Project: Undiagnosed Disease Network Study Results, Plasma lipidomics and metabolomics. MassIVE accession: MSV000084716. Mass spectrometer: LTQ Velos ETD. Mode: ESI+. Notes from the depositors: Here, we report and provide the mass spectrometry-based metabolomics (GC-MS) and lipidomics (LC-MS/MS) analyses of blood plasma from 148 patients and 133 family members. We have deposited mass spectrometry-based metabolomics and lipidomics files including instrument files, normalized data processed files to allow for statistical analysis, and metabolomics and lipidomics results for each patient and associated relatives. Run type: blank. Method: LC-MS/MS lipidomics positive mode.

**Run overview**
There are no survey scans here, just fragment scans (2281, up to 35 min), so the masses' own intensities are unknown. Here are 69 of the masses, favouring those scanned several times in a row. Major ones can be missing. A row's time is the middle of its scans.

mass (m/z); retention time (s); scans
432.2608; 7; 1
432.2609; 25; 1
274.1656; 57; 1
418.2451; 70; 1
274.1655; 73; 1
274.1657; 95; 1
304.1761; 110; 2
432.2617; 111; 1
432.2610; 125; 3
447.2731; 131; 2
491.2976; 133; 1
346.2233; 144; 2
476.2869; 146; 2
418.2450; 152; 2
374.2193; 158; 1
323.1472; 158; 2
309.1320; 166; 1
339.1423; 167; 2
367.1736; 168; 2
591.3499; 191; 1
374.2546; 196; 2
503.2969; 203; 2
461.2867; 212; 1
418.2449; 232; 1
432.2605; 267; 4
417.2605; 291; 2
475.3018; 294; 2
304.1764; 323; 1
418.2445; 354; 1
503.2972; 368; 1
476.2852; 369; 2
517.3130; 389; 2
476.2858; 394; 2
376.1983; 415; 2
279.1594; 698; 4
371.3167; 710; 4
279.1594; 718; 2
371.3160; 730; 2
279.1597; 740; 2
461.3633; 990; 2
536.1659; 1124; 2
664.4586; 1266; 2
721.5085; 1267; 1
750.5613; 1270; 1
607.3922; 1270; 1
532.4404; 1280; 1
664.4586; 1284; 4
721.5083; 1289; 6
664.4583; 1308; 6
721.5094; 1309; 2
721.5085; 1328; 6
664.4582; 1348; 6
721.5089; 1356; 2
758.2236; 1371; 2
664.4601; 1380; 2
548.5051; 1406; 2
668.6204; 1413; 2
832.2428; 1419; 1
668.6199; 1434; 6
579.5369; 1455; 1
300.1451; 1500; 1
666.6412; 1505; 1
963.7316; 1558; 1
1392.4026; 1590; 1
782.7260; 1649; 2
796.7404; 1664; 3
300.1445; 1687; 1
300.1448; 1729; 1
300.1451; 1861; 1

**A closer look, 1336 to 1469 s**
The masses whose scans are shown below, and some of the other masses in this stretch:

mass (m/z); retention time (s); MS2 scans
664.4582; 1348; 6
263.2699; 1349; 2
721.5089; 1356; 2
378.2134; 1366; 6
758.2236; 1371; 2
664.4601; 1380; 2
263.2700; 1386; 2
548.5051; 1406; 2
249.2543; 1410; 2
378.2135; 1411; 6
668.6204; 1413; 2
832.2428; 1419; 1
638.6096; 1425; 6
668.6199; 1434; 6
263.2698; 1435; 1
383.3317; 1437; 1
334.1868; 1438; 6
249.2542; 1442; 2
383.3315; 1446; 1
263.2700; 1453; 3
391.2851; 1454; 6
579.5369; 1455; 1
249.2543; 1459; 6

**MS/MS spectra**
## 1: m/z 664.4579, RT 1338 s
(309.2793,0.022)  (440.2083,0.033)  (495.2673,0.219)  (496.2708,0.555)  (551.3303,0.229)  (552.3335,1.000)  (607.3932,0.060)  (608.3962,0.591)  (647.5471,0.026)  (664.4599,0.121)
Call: Tentative composition C42H64O4P+. What was isolated is the M+1 isotope of that ion.

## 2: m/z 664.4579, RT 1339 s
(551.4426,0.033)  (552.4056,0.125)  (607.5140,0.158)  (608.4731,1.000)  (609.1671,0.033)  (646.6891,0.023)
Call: Tentative composition C42H64O4P+. What was isolated is the M+1 isotope of that ion.

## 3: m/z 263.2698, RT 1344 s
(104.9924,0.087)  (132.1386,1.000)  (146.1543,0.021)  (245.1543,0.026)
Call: Tentative composition C14H35N2O2+.
Peak formulas, by exact mass: m/z 132.1386 C7H18NO+

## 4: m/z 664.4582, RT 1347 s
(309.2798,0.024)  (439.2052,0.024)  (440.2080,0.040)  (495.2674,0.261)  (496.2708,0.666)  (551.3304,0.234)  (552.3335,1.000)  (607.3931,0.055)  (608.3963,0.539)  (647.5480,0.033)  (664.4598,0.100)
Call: Tentative composition C42H64O4P+. What was isolated is the M+1 isotope of that ion.

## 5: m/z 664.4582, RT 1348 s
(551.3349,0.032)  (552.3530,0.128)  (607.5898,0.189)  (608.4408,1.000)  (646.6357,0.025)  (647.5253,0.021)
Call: Tentative composition C42H64O4P+. What was isolated is the M+1 isotope of that ion.

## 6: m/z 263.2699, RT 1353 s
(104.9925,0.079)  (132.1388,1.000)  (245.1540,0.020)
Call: Tentative composition C14H35N2O2+.
Peak formulas, by exact mass: m/z 132.1388 C7H18NO+

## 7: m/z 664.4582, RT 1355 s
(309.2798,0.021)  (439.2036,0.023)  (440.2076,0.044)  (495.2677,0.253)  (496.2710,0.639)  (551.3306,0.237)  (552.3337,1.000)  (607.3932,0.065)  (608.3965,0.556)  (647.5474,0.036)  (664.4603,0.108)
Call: Tentative composition C42H64O4P+. What was isolated is the M+1 isotope of that ion.

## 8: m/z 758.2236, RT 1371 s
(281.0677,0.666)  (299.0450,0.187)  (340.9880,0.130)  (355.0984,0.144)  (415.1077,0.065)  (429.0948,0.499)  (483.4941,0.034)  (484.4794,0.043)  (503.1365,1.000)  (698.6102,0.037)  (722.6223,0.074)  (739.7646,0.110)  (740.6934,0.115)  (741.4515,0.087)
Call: Reads as siloxane background ion. A better scan would help confirm this.

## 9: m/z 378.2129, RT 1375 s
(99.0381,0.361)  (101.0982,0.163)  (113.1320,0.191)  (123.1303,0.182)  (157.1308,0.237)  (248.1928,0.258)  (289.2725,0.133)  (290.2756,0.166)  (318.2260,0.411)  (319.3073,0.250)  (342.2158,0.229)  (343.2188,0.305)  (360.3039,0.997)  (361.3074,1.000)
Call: Tentative composition C17H32NO8+. A better scan would help confirm this.

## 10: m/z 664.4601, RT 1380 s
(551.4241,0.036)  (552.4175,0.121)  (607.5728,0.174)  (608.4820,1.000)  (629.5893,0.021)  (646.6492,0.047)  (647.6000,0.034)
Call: Tentative composition C42H64O4P+. What was isolated is the M+1 isotope of that ion.

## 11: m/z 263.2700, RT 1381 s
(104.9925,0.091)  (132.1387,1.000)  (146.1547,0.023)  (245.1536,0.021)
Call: Tentative composition C14H35N2O2+.
Peak formulas, by exact mass: m/z 132.1387 C7H18NO+

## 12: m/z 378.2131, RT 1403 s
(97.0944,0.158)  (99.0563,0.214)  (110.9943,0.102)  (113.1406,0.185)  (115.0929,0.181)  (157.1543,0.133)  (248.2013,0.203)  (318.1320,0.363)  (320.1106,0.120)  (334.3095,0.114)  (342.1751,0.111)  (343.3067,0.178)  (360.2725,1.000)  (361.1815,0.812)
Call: Tentative composition C17H32NO8+. A better scan would help confirm this.

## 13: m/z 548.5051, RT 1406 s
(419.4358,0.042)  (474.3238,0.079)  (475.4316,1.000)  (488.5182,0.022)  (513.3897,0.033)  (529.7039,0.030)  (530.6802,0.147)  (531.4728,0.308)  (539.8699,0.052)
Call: The ion is C35H66NO3+. A better scan would help confirm this. Much of the strong signal is not assigned to this ion.

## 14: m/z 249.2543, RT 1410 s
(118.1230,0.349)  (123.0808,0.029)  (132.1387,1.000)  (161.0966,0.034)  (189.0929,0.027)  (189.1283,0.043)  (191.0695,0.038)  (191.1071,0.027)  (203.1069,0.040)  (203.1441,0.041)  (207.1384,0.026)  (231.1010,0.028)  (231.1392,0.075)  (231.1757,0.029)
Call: By mass alone: 132.1387 C7H18NO+, 118.1230 C6H16NO+. No formula scored well. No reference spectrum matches.

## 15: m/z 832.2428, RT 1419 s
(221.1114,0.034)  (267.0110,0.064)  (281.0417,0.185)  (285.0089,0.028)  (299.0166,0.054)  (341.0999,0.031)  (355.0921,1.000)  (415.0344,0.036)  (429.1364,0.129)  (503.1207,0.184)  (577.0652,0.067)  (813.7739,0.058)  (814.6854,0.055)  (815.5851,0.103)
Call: Reads as siloxane background ion. A better scan would help confirm this.

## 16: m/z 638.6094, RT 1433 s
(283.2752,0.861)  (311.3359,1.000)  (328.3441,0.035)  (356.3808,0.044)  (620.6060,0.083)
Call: Tentative composition C40H80NO4+. A better scan would help confirm this. Much of the strong signal is not assigned to this ion.

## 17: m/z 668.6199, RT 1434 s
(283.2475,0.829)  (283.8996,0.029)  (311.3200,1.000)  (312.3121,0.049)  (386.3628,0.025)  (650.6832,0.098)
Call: Tentative composition C41H82NO5+. A better scan would help confirm this.

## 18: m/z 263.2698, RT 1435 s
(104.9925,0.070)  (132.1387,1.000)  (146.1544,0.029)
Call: Tentative composition C14H35N2O2+.
Peak formulas, by exact mass: m/z 132.1387 C7H18NO+

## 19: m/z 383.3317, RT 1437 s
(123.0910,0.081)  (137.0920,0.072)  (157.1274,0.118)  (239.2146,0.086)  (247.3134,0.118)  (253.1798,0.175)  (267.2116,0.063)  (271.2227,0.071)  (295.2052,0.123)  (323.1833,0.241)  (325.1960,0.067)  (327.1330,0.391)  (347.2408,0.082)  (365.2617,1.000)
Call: Tentative composition C27H43O+. A better scan would help confirm this.

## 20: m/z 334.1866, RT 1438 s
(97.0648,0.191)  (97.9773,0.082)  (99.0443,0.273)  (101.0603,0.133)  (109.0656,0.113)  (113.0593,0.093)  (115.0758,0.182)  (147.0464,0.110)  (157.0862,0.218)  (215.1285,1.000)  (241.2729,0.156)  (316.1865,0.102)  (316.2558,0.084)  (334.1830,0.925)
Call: Formula candidates: C15H28NO7+, score 0.68. If C15H28NO7+: fragment formulas: 215.1285 C11H19O4+, 157.0862 C8H13O3+, 115.0758 C6H11O2+, 113.0593 C6H9O2+, 109.0656 C7H9O+, 101.0603 C5H9O2+, 99.0443 C5H7O2+, 97.0648 C6H9O+. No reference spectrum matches.

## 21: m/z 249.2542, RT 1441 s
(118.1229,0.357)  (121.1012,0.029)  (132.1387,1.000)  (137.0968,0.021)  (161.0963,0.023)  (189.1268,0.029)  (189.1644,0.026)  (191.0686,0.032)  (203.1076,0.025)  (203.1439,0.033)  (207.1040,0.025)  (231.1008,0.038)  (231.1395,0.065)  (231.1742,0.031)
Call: By mass alone: 132.1387 C7H18NO+, 118.1229 C6H16NO+. No formula scored well. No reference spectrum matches.

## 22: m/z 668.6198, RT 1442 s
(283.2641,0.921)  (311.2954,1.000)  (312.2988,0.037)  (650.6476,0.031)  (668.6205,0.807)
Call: Tentative composition C41H82NO5+.
Peak formulas, by exact mass: m/z 283.2641 C18H35O2+; m/z 311.2954 C20H39O2+; m/z 668.6205 precursor

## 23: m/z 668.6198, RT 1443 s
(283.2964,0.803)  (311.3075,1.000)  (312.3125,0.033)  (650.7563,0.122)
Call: Tentative composition C41H82NO5+. A better scan would help confirm this. Much of the strong signal is not assigned to this ion.

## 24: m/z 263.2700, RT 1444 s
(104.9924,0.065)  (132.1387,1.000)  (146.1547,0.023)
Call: Tentative composition C14H35N2O2+.
Peak formulas, by exact mass: m/z 132.1387 C7H18NO+

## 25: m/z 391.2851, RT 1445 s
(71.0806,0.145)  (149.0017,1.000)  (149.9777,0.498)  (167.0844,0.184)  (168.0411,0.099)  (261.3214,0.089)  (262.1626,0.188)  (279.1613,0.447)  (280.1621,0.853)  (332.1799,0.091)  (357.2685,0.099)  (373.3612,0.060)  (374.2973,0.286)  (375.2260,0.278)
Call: Tentative composition C24H39O4+. Much of the strong signal is not assigned to this ion.

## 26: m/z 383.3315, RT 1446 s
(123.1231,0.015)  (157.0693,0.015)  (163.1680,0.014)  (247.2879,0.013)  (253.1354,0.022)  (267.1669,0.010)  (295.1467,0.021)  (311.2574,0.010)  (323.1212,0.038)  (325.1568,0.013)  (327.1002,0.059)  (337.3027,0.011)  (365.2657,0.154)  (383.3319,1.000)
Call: Tentative composition C27H43O+. A better scan would help confirm this.

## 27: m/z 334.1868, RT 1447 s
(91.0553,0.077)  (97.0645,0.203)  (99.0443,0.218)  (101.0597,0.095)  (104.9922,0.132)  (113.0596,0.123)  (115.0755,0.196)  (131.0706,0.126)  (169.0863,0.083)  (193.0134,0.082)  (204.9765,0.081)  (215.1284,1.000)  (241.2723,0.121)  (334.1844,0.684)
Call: Tentative composition C15H28NO7+. This spectrum alone may not be enough to confirm it.
Peak formulas, by exact mass: m/z 91.0553 C7H7+; m/z 97.0645 C6H9O+; m/z 99.0443 C5H7O2+; m/z 101.0597 C5H9O2+; m/z 113.0596 C6H9O2+; m/z 115.0755 C6H11O2+; m/z 131.0706 C6H11O3+; m/z 169.0863 C9H13O3+; m/z 215.1284 C11H19O4+; m/z 334.1844 precursor

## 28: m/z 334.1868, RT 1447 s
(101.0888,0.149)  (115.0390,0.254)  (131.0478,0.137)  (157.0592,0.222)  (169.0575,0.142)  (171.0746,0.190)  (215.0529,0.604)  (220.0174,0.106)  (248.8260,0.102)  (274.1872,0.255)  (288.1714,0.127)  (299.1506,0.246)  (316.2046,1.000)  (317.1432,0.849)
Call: Precursor loses H2O + NH3 to 299.1506. By mass alone: 115.0390 C5H7O3+. No formula scored well. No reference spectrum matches.

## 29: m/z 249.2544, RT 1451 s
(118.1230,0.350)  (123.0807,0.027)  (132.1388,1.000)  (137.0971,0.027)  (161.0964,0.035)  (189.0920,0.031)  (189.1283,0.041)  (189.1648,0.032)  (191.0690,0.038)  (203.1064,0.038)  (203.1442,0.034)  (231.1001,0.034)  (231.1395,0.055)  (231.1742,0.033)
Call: By mass alone: 132.1388 C7H18NO+, 118.1230 C6H16NO+. No formula scored well. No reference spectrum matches.

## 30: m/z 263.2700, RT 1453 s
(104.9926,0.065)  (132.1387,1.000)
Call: Tentative composition C14H35N2O2+.
Peak formulas, by exact mass: m/z 132.1387 C7H18NO+

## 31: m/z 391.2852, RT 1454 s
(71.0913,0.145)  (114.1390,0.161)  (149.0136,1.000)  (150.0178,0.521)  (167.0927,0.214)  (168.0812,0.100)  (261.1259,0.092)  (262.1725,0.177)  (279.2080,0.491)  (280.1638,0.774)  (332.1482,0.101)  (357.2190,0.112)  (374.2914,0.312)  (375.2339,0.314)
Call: The ion is C24H39O4+. A better scan would help confirm this. Much of the strong signal is not assigned to this ion.

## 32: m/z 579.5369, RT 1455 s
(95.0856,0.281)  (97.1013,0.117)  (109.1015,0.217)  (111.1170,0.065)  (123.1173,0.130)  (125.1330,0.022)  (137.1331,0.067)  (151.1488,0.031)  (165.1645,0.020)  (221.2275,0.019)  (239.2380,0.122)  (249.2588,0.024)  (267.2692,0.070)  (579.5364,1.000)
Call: Tentative composition C37H71O4+.
Peak formulas, by exact mass: m/z 95.0856 C7H11+; m/z 97.1013 C7H13+; m/z 109.1015 C8H13+; m/z 111.1170 C8H15+; m/z 123.1173 C9H15+; m/z 125.1330 C9H17+; m/z 137.1331 C10H17+; m/z 151.1488 C11H19+; m/z 165.1645 C12H21+; m/z 221.2275 C16H29+; m/z 239.2380 C16H31O+; m/z 249.2588 C18H33+; m/z 267.2692 C18H35O+; m/z 579.5364 precursor

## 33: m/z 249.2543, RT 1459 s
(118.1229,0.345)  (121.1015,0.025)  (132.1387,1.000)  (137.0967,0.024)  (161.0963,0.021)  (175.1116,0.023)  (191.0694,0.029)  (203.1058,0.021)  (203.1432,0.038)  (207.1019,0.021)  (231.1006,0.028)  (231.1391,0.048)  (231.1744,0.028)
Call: By mass alone: 132.1387 C7H18NO+, 118.1229 C6H16NO+. No formula scored well. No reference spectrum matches.

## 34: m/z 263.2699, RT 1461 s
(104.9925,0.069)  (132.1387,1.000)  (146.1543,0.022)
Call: Tentative composition C14H35N2O2+.
Peak formulas, by exact mass: m/z 132.1387 C7H18NO+

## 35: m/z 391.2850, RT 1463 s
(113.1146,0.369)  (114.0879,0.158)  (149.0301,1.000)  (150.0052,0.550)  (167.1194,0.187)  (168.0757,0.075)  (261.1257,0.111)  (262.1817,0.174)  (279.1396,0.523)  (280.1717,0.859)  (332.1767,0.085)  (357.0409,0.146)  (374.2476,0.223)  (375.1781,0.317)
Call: Tentative composition C24H39O4+. A better scan would help confirm this. Much of the strong signal is not assigned to this ion.

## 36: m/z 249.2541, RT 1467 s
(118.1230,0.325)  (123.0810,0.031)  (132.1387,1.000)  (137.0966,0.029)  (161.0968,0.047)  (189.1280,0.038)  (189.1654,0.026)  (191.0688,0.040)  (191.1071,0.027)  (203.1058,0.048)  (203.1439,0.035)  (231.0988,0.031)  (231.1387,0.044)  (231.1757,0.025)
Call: By mass alone: 132.1387 C7H18NO+, 118.1230 C6H16NO+. No formula scored well. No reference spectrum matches.

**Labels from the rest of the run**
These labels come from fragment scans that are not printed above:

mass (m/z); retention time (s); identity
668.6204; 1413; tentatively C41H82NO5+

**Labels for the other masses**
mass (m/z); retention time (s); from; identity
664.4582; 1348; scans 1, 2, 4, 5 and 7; perhaps an isotope peak of C42H64O4P+
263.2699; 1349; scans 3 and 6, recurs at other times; tentatively C14H35N2O2+ (perhaps background, or a peak's tail)
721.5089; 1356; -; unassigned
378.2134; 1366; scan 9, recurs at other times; tentatively C17H32NO8+ (perhaps background, or a peak's tail)
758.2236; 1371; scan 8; probably a siloxane background ion
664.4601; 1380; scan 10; perhaps an isotope peak of C42H64O4P+
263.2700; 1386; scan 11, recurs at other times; tentatively C14H35N2O2+ (perhaps background, or a peak's tail)
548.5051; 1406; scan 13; probably C35H66NO3+ (the spectrum may be mixed)
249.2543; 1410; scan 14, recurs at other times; unassigned (perhaps background, or a peak's tail)
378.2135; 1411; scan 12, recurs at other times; tentatively C17H32NO8+ (perhaps background, or a peak's tail)
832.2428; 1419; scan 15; probably a siloxane background ion
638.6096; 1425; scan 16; tentatively C40H80NO4+ (the spectrum may be mixed)
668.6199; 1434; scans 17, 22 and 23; tentatively C41H82NO5+
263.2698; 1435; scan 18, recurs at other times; tentatively C14H35N2O2+ (perhaps background, or a peak's tail)
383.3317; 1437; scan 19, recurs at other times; tentatively C27H43O+ (perhaps background, or a peak's tail)
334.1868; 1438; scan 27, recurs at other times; tentatively C15H28NO7+ (perhaps background, or a peak's tail)
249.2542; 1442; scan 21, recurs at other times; unassigned (perhaps background, or a peak's tail)
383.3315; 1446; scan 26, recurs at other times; tentatively C27H43O+ (perhaps background, or a peak's tail)
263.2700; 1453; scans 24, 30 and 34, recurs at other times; tentatively C14H35N2O2+ (perhaps background, or a peak's tail)
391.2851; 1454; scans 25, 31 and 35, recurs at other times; tentatively C24H39O4+ (the spectrum may be mixed) (perhaps background, or a peak's tail)
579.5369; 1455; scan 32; tentatively C37H71O4+
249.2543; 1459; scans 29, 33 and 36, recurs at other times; unassigned (perhaps background, or a peak's tail)